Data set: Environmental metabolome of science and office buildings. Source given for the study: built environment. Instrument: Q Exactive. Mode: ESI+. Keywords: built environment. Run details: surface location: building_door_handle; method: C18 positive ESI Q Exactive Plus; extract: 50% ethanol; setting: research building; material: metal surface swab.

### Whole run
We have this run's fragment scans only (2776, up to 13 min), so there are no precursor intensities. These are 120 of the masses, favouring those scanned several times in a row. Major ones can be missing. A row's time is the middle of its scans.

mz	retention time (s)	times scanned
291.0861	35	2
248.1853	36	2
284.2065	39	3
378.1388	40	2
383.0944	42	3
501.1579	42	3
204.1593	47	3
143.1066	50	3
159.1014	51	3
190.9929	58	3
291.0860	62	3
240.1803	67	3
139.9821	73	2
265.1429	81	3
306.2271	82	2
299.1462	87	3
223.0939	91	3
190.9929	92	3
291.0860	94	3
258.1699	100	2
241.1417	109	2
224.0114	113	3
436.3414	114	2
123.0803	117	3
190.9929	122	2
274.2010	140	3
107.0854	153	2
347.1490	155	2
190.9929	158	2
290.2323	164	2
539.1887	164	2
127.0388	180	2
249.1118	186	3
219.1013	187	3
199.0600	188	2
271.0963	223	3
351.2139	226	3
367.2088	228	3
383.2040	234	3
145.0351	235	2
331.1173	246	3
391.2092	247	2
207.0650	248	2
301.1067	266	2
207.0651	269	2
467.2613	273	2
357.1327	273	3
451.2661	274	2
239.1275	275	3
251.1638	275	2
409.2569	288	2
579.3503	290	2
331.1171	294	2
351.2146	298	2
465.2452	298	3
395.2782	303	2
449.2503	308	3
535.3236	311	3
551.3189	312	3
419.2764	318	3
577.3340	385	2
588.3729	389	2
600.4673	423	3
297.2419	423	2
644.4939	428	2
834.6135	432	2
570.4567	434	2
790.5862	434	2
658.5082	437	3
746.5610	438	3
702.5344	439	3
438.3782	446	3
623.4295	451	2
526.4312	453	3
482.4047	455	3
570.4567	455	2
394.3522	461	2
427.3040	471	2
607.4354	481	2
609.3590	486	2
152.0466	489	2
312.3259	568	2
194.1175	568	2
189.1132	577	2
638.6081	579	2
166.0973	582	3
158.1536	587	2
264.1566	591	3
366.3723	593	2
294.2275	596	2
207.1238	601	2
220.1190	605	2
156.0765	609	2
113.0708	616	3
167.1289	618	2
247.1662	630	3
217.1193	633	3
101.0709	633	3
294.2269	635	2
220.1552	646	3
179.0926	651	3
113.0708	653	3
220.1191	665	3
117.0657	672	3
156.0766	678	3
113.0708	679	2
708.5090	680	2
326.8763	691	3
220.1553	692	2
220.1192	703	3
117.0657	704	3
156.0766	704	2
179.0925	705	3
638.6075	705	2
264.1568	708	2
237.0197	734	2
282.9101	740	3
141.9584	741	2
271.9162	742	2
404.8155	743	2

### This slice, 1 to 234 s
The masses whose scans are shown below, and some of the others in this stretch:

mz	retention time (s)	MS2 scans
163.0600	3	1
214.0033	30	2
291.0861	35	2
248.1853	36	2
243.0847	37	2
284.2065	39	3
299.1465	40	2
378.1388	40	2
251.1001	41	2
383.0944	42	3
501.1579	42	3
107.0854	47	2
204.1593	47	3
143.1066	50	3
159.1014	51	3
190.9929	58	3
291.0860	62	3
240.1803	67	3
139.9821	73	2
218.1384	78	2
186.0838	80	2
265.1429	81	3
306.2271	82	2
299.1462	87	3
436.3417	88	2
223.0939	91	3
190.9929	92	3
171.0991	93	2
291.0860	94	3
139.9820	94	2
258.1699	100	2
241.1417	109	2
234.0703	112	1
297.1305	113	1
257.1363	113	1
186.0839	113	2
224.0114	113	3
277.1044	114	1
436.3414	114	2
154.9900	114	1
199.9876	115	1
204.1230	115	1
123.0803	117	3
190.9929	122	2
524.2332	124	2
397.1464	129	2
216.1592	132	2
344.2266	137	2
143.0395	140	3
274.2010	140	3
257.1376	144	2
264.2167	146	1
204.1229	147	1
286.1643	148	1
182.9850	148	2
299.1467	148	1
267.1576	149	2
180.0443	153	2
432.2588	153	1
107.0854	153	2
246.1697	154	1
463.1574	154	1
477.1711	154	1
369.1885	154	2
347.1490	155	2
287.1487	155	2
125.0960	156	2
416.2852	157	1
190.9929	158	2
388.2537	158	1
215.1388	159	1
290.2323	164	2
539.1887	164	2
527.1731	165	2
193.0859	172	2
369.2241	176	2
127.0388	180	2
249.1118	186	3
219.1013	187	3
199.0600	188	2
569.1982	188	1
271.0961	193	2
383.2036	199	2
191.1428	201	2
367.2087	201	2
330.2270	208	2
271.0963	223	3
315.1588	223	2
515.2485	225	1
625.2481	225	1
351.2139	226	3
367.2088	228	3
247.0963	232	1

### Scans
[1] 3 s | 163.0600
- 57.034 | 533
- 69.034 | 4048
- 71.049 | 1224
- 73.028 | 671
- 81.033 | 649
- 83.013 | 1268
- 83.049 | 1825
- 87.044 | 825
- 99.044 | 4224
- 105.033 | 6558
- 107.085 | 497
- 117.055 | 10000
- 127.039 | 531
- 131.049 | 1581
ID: The ion is C6H11O5+.
Peak formulas, by exact mass:
  127.039: C6H7O3+ (loss of 2 H2O)
  117.055: C5H9O3+ (loss of CH2O2)
  99.044: C5H7O2+ (loss of CH2O2 + H2O)
  87.044: C4H7O2+ (loss of C2H4O3)
  83.049: C5H7O+ (loss of CH4O4)
  83.013: C4H3O2+
  81.033: C5H5O+
  73.028: C3H5O2+ (loss of C3H6O3)
  71.049: C4H7O+ (loss of C2H4O4)
  69.034: C4H5O+ (loss of C2H6O4)
  57.034: C3H5O+

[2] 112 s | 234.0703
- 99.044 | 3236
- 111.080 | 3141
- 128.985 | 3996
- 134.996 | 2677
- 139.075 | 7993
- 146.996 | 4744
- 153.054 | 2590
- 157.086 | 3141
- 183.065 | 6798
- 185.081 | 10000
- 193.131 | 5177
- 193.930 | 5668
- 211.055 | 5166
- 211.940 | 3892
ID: No annotation.

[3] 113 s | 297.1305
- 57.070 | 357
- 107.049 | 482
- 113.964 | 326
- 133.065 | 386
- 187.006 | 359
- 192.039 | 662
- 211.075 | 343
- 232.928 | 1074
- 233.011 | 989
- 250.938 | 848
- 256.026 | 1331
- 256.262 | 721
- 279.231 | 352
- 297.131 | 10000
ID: Tentative composition C13H22NaO6+. This scan alone may not settle the call.

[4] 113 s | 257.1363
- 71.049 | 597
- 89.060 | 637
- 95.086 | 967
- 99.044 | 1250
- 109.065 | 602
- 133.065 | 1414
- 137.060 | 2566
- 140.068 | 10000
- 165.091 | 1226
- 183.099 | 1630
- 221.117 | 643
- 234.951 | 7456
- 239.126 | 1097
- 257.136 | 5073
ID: Precursor loses H2O to 239.126. Small ions: 109.065 C7H9O+, 99.044 C5H7O2+, 95.086 C7H11+, 89.060 C4H9O2+, 71.049 C4H7O+.

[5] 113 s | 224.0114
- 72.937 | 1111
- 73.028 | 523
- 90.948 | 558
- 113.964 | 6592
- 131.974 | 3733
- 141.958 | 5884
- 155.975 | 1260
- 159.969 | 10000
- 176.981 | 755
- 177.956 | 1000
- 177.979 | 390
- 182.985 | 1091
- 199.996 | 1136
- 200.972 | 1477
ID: Probably not a sample metabolite as such: iron adduct ion, FeC7H10N3O2+.

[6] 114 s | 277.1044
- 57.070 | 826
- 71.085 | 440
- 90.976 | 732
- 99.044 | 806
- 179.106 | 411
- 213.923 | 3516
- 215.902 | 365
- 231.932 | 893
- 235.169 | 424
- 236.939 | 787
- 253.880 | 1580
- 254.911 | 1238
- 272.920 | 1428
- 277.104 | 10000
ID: Tentative composition C13H18NaO5+. This scan alone may not settle the call.

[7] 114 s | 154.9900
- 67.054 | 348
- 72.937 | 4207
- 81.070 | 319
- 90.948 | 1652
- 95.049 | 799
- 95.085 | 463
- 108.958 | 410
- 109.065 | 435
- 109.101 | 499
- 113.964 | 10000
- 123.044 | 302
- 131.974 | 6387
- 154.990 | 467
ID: Likely inorganic or metal-containing ion.

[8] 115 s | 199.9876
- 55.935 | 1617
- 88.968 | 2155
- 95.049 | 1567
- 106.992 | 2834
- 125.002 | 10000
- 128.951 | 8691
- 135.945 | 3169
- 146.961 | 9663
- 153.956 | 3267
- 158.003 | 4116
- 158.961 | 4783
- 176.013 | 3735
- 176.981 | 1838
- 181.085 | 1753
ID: Probably not a sample metabolite as such: iron adduct ion, FeC5H8N2O3+.

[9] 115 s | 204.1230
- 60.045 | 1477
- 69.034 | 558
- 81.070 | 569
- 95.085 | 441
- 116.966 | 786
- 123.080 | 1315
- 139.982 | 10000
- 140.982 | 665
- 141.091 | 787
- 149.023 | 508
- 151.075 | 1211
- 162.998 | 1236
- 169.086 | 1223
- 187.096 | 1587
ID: Likely formula C9H14O4 ([M+NH4]+, ion C9H18NO4+). Some main peaks are unassigned, so the spectrum may be mixed.

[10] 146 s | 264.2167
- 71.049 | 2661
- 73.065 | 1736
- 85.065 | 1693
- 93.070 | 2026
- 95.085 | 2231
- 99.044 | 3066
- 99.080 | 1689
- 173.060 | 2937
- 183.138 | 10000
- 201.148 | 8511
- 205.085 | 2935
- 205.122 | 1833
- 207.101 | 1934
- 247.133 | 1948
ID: Likely formula C13H26O4 ([M+NH4]+, ion C13H30NO4+).
Peak formulas, by exact mass:
  201.148: C11H21O3+
  183.138: C11H19O2+
  99.080: C6H11O+
  99.044: C5H7O2+
  95.085: C7H11+
  93.070: C7H9+
  85.065: C5H9O+
  73.065: C4H9O+
  71.049: C4H7O+

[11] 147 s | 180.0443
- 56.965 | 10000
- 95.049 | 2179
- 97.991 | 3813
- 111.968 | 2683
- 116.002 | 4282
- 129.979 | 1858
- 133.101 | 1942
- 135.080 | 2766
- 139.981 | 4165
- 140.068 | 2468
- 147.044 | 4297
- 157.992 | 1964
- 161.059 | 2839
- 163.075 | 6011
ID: Not annotated.

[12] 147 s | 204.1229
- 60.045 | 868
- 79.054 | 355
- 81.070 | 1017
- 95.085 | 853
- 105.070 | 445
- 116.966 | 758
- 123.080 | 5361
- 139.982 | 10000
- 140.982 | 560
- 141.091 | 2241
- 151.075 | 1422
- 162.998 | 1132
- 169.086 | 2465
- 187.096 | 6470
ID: Likely formula C9H14O4 ([M+NH4]+, ion C9H18NO4+).
Peak formulas, by exact mass:
  187.096: C9H15O4+ (loss of NH3)
  169.086: C9H13O3+ (loss of H2O + NH3)
  151.075: C9H11O2+ (loss of 2 H2O + NH3)
  141.091: C8H13O2+ (loss of CH5NO2)
  123.080: C8H11O+
  105.070: C8H9+
  95.085: C7H11+
  81.070: C6H9+

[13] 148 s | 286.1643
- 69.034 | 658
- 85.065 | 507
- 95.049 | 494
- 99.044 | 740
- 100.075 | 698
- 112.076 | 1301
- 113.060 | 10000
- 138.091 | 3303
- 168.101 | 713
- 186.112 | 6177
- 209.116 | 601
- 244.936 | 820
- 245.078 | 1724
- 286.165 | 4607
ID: The ion is C14H24NO5+. Another ion of the same compound would help confirm this.
Peak formulas, by exact mass:
  286.165: C14H24NO5+ (precursor)
  209.116: C12H17O3+ (loss of C2H7NO2)
  186.112: C9H16NO3+
  168.101: C9H14NO2+
  138.091: C8H12NO+
  113.060: C6H9O2+
  112.076: C6H10NO+
  100.075: C5H10NO+
  99.044: C5H7O2+
  95.049: C6H7O+
  85.065: C5H9O+
  69.034: C4H5O+

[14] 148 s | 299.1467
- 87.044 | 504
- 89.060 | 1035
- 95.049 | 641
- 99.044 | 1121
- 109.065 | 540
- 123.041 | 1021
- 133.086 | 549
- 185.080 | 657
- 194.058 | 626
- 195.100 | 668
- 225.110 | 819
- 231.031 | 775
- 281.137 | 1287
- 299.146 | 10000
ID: Precursor loses H2O to 281.137. Small ions: 133.086 C6H13O3+, 109.065 C7H9O+, 99.044 C5H7O2+, 95.049 C6H7O+, 89.060 C4H9O2+, 87.044 C4H7O2+. Commonly read as 133.086 (polyethylene glycol unit), 89.060 (polyethylene glycol unit), though other structures fit.

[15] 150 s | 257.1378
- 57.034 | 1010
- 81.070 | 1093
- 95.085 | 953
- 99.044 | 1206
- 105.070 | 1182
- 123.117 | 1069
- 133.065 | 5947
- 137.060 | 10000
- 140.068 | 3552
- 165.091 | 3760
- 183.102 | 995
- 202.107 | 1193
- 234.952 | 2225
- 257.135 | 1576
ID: Tentative composition C13H21O5+.
Peak formulas, by exact mass:
  183.102: C10H15O3+ (loss of C3H6O2)
  165.091: C10H13O2+ (loss of C3H8O3)
  137.060: C8H9O2+
  133.065: C9H9O+
  123.117: C9H15+
  105.070: C8H9+
  99.044: C5H7O2+
  95.085: C7H11+
  81.070: C6H9+
  57.034: C3H5O+
Possible structures for C13H20O5 [M+H]+ (probability):
  2-[4-(3-Hydroxypropyl)-2-methoxyphenoxy]-1,3-propanediol, COc1cc(CCCO)ccc1OC(CO)CO (42%)
  not listed (58%)

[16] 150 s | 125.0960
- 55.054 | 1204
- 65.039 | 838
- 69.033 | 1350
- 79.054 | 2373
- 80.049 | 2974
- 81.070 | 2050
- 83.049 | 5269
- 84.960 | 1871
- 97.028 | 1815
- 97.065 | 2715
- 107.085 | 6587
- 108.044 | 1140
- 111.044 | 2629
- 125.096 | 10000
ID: Likely formula C8H12O ([M+H]+, ion C8H13O+).
Peak formulas, by exact mass:
  125.096: C8H13O+ (precursor)
  107.085: C8H11+ (loss of H2O)
  97.065: C6H9O+ (loss of C2H4)
  83.049: C5H7O+ (loss of C3H6)
  81.070: C6H9+ (loss of C2H4O)
  79.054: C6H7+ (loss of C2H6O)
  69.033: C4H5O+ (loss of C4H8)
  65.039: C5H5+ (loss of C3H8O)
  55.054: C4H7+ (loss of C4H6O)
Possible structures for C8H12O [M+H]+ (probability):
  2,4-dimethylcyclohex-2-en-1-one, CC1=CC(C)CCC1=O (5%)
  3,4-dimethylcyclohex-2-en-1-one, CC1=CC(=O)CCC1C (5%)
  1-(5-methylcyclopenten-1-yl)ethanone, CC(=O)C1=CCCC1C (3%)
  2,3-Dimethyl-2-cyclohexen-1-one, CC1=C(C)C(=O)CCC1 (3%)
  not listed (84%)

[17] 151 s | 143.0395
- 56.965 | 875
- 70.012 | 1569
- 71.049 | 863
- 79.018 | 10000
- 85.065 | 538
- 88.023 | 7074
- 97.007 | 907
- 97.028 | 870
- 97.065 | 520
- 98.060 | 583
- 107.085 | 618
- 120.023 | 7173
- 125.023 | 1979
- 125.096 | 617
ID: Small ions: 98.060 C5H8NO+, 97.065 C6H9O+, 71.049 C4H7O+.

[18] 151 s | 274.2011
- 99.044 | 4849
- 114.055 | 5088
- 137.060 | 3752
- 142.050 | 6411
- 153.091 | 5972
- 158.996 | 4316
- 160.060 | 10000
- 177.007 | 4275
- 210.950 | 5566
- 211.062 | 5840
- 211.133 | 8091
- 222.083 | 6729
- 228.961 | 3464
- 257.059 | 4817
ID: Tentative composition C14H28NO4+.
Peak formulas, by exact mass:
  211.133: C12H19O3+
  160.060: C6H10NO4+
  137.060: C8H9O2+
  99.044: C5H7O2+

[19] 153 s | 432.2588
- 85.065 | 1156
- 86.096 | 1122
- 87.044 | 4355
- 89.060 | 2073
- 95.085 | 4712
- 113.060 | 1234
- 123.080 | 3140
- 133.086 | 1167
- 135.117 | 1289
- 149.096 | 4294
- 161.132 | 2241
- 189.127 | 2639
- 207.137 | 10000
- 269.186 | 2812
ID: Likely formula C21H34O8 ([M+NH4]+, ion C21H38NO8+). This scan alone may not settle the call.
Peak formulas, by exact mass:
  207.137: C13H19O2+
  189.127: C13H17O+
  161.132: C12H17+
  149.096: C10H13O+
  135.117: C10H15+
  133.086: C6H13O3+
  123.080: C8H11O+
  113.060: C6H9O2+
  95.085: C7H11+
  89.060: C4H9O2+
  87.044: C4H7O2+
  85.065: C5H9O+

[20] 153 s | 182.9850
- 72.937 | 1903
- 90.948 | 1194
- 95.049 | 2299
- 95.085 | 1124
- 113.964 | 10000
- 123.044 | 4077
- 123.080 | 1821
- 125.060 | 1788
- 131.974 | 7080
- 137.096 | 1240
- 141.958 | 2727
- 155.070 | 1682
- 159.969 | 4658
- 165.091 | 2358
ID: Probably not a sample metabolite as such: iron adduct ion, FeC5H7N2O2+.

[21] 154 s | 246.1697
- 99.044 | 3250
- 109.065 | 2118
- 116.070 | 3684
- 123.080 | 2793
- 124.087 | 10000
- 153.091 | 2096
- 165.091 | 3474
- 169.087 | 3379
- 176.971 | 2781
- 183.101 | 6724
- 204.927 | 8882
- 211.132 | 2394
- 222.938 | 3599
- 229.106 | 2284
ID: The ion is C12H24NO4+.
Peak formulas, by exact mass:
  211.132: C12H19O3+ (loss of H2O + NH3)
  183.101: C10H15O3+
  165.091: C10H13O2+
  153.091: C9H13O2+
  123.080: C8H11O+
  109.065: C7H9O+
  99.044: C5H7O2+

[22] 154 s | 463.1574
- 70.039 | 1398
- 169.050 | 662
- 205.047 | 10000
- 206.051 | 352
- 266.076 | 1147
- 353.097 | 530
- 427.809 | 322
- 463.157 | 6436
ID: [M+Na]+ of C21H28O10; a weak lead is COc1cc(C(O)C(CO)Oc2c(OC)cc(C(O)C(O)CO)cc2OC)ccc1O or something close to it.
Peak formulas, by exact mass:
  463.157: C21H28NaO10+ (precursor)
  266.076: C11H15NaO6+•
  205.047: C9H10NaO4+
  169.050: C8H9O4+
Possible structures for C21H28O10 [M+Na]+ (probability):
  COc1cc(C(O)C(CO)Oc2c(OC)cc(C(O)C(O)CO)cc2OC)ccc1O (34%)
  not listed (66%)

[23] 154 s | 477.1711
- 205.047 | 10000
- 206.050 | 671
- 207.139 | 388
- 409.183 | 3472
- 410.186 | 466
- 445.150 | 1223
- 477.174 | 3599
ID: Tentative composition C22H30NaO10+.
Peak formulas, by exact mass:
  477.174: C22H30NaO10+ (precursor)
  205.047: C9H10NaO4+

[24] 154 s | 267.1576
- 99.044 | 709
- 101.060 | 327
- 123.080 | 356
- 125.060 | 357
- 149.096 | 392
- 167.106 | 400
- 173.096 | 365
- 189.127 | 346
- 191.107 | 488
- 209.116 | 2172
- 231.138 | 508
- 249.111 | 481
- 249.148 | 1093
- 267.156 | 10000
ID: Precursor loses H2O to 249.148. Small ions: 149.096 C10H13O+, 125.060 C7H9O2+, 123.080 C8H11O+, 101.060 C5H9O2+, 99.044 C5H7O2+.

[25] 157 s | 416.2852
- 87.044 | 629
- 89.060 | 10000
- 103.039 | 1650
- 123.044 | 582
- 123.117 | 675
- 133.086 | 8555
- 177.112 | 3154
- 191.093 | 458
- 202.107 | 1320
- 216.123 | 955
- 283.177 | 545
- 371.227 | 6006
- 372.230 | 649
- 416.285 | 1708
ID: Likely formula C18H38O9 ([M+NH4]+, ion C18H42NO9+).
Peak formulas, by exact mass:
  416.285: C18H42NO9+ (precursor)
  371.227: C16H35O9+ (loss of C2H7N)
  216.123: C10H18NO4+
  202.107: C9H16NO4+
  177.112: C8H17O4+
  133.086: C6H13O3+
  123.117: C9H15+
  123.044: C7H7O2+
  103.039: C4H7O3+
  89.060: C4H9O2+
  87.044: C4H7O2+
Possible structures for C18H38O9 [M+NH4]+ (probability):
  3,6,9,12,15,18,21,24-octaoxahexacosan-1-ol, CCOCCOCCOCCOCCOCCOCCOCCOCCO (41%)
  not listed (59%)

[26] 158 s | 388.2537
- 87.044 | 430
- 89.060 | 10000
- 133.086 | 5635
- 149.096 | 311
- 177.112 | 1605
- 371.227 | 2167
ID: [M+NH4]+ of C16H34O9, probably Octaethylene glycol, OCCOCCOCCOCCOCCOCCOCCOCCO.
Peak formulas, by exact mass:
  371.227: C16H35O9+ (loss of NH3)
  177.112: C8H17O4+ (piece *CCOCCOCCOCCO)
  133.086: C6H13O3+ (piece *CCOCCOCCO)
  89.060: C4H9O2+ (piece *CCOCCO)
  87.044: C4H7O2+
Possible structures for C16H34O9 [M+NH4]+ (probability):
  Octaethylene glycol, OCCOCCOCCOCCOCCOCCOCCOCCO (90%)
  not listed (10%)

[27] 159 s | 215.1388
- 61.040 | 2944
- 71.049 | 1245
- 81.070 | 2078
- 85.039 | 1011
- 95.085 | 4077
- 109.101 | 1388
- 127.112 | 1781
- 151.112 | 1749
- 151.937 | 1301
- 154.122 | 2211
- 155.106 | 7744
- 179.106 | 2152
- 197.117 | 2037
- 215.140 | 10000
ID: Small ions: 155.106 C9H15O2+, 154.122 C9H16NO+, 151.112 C10H15O+, 127.112 C8H15O+, 109.101 C8H13+, 95.085 C7H11+, 85.039 C3H5N2O+, 81.070 C6H9+, 71.049 C4H7O+. Candidate ion formulas, none certain: C10H19N2O3+, score 0.42.

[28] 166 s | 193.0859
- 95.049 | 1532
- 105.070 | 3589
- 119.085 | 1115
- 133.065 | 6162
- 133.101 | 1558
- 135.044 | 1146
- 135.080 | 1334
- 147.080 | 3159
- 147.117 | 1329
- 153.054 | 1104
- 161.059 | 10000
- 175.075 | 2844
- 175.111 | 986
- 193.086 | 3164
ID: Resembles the [M+H-H2O]+ spectrum of Vanylglycol (COc1cc(C(O)CO)ccc1O, m/z 167.0703); the precursor differs by +C2H2. (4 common, 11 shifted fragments) That gives C11H13O3+. The scaffold is a hypothesis.
Peak formulas, by exact mass:
  193.086: C11H13O3+ (precursor)
  175.075: C11H11O2+ (loss of H2O)
  161.059: C10H9O2+ (loss of CH4O)
  153.054: C8H9O3+ (loss of C3H4)
  147.080: C10H11O+ (loss of CH2O2)
  135.080: C9H11O+ (loss of C2H2O2)
  135.044: C8H7O2+ (loss of C3H6O)
  133.065: C9H9O+ (loss of C2H4O2)
  119.085: C9H11+ (loss of C2H2O3)
  105.070: C8H9+ (loss of C3H4O3)
  95.049: C6H7O+ (loss of C5H6O2)

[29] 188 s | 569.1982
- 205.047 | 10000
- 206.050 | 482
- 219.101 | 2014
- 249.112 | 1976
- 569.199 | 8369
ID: Likely formula C28H34O11 ([M+Na]+, ion C28H34NaO11+).
Peak formulas, by exact mass:
  569.199: C28H34NaO11+ (precursor)
  249.112: C14H17O4+
  219.101: C13H15O3+
  205.047: C9H10NaO4+

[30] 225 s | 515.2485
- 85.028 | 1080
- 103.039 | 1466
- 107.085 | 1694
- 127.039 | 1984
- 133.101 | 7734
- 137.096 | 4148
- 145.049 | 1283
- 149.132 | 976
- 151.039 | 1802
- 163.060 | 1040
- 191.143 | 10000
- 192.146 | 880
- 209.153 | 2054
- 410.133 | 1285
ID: Likely formula C25H38O11 ([M+H]+, ion C25H39O11+).
Peak formulas, by exact mass:
  209.153: C13H21O2+
  191.143: C13H19O+
  163.060: C6H11O5+
  151.039: C8H7O3+
  149.132: C11H17+
  145.049: C6H9O4+
  137.096: C9H13O+
  133.101: C10H13+
  127.039: C6H7O3+
  107.085: C8H11+
  103.039: C4H7O3+
  85.028: C4H5O2+
Possible structures for C25H38O11 [M+H]+ (probability):
  CC1=CC(=O)CC(C)(C)C1C=CC(C)OC1OC(COC(=O)CC(C)(O)CC(=O)O)C(O)C(O)C1O (in silico) (9%)
  CC1=CC(=O)CC(C)(C)C1C=CC(C)OC1OC(CO)C(O)C(OC(=O)CC(C)(O)CC(=O)O)C1O (in silico) (7%)
  not listed (84%)

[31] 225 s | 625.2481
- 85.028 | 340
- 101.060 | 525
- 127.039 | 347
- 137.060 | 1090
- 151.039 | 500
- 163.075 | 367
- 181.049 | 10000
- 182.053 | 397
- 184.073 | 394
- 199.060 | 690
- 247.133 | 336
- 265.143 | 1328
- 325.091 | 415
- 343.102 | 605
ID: Likely formula C30H40O14 ([M+H]+, ion C30H41O14+).
Peak formulas, by exact mass:
  343.102: C15H19O9+
  325.091: C15H17O8+
  265.143: C15H21O4+
  199.060: C9H11O5+
  181.049: C9H9O4+
  151.039: C8H7O3+
  137.060: C8H9O2+
  101.060: C5H9O2+
Possible structures for C30H40O14 [M+H]+ (probability):
  COc1cc(C(=O)OCC2OC(OC3CC4(C)COC(C)(C3)C4(O)C=CC(C)=CC(=O)O)C(O)C(O)C2O)cc(OC)c1O (22%)
  not listed (78%)

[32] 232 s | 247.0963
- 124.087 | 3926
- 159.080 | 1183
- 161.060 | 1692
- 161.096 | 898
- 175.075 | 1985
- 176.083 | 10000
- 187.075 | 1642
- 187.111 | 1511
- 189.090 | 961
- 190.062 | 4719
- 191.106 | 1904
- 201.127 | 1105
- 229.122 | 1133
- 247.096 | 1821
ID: The ion is C14H15O4+.
Peak formulas, by exact mass:
  247.096: C14H15O4+ (precursor)
  191.106: C12H15O2+ (loss of C2O2)
  190.062: C11H10O3+•
  189.090: C12H13O2+ (loss of C2H2O2)
  187.075: C12H11O2+ (loss of C2H4O2)
  176.083: C11H12O2+•
  175.075: C11H11O2+ (loss of C3H4O2)
  161.096: C11H13O+ (loss of C3H2O3)
  161.060: C10H9O2+ (loss of C4H6O2)
  159.080: C11H11O+ (loss of C3H4O3)

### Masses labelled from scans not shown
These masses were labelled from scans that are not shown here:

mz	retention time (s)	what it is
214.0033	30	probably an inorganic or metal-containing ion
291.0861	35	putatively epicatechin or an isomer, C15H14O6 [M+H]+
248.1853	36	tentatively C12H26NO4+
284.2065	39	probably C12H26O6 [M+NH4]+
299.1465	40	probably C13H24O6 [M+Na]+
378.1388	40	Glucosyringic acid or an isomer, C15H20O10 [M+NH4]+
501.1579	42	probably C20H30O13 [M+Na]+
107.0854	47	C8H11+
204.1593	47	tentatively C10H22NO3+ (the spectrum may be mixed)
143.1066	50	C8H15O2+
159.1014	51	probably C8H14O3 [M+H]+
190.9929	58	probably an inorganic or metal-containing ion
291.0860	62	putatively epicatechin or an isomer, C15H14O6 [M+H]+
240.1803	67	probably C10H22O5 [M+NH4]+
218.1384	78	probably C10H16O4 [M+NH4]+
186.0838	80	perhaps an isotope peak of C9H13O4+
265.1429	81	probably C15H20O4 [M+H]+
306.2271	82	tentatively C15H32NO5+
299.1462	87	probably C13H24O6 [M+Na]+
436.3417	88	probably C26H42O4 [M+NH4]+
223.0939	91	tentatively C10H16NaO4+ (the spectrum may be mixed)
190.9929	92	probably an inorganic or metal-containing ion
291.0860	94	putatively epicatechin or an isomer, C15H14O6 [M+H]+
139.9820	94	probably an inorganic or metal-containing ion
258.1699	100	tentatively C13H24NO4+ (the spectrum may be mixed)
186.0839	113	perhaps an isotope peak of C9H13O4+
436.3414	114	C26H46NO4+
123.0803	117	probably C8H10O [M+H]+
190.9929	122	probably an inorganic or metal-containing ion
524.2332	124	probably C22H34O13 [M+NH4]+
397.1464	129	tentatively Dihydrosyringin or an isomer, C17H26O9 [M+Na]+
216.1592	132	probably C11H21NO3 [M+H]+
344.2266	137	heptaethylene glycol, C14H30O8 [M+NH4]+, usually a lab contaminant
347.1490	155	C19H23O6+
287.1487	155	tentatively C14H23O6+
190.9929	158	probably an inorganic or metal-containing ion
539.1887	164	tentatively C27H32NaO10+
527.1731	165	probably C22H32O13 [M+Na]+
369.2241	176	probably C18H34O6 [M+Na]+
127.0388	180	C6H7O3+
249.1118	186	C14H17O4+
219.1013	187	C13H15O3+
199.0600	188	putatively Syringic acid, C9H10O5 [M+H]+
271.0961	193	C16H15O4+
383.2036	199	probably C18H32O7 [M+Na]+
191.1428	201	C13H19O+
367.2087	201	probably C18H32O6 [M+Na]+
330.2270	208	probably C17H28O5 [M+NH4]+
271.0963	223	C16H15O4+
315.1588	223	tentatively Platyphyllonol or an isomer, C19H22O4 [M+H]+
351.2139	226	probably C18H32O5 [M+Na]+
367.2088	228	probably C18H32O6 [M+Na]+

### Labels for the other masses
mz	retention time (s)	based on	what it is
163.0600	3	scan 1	C6H11O5+
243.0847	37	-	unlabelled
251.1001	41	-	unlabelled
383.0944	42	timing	probably [M+Na]+ of the molecule that gives 378.1388 (Glucosyringic acid or an isomer)
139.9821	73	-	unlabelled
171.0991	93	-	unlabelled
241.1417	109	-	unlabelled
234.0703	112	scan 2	unlabelled
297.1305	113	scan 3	tentatively C13H22NaO6+
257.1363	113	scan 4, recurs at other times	unlabelled (perhaps background, or a peak's tail)
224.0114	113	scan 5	probably an iron adduct ion
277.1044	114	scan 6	tentatively C13H18NaO5+
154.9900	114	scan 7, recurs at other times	probably an inorganic or metal-containing ion (perhaps background, or a peak's tail)
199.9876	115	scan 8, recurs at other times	probably an iron adduct ion (perhaps background, or a peak's tail)
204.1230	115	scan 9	probably C9H14O4 [M+NH4]+ (the spectrum may be mixed)
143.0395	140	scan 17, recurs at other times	unlabelled (perhaps background, or a peak's tail)
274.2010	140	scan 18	tentatively C14H28NO4+
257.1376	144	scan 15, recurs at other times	tentatively C13H21O5+ (perhaps background, or a peak's tail)
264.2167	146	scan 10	probably C13H26O4 [M+NH4]+
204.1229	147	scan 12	probably C9H14O4 [M+NH4]+
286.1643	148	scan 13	probably C14H24NO5+
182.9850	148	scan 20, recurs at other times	probably an iron adduct ion (perhaps background, or a peak's tail)
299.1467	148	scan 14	unlabelled
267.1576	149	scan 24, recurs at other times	unlabelled (perhaps background, or a peak's tail)
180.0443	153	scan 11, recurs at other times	unlabelled (perhaps background, or a peak's tail)
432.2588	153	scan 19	probably C21H34O8 [M+NH4]+
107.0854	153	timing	probably [M+H-H2O]+ of the molecule that gives 125.0960 (C8H12O)
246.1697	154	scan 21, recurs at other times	C12H24NO4+ (perhaps background, or a peak's tail)
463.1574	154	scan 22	tentatively COc1cc(C(O)C(CO)Oc2c(OC)cc(C(O)C(O)CO)cc2OC)ccc1O or an isomer, C21H28O10 [M+Na]+
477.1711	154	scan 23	tentatively C22H30NaO10+
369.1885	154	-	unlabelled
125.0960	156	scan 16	probably C8H12O [M+H]+
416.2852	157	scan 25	probably C18H38O9 [M+NH4]+
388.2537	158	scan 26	likely Octaethylene glycol, C16H34O9 [M+NH4]+, usually a lab contaminant
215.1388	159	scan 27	unlabelled
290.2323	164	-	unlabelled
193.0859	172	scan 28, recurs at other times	C11H13O3+ (perhaps background, or a peak's tail)
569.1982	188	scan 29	probably C28H34O11 [M+Na]+
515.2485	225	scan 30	probably C25H38O11 [M+H]+
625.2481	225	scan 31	probably C30H40O14 [M+H]+
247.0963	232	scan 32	C14H15O4+

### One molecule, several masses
- At 40 s, 2 masses probably come from one molecule, Glucosyringic acid or an isomer (C15H20O10): 378.1388 [M+NH4]+ and 383.0944 [M+Na]+.
- At 156 s, 2 masses probably come from one molecule, C8H12O: 125.0960 [M+H]+ and 107.0854 [M+H-H2O]+.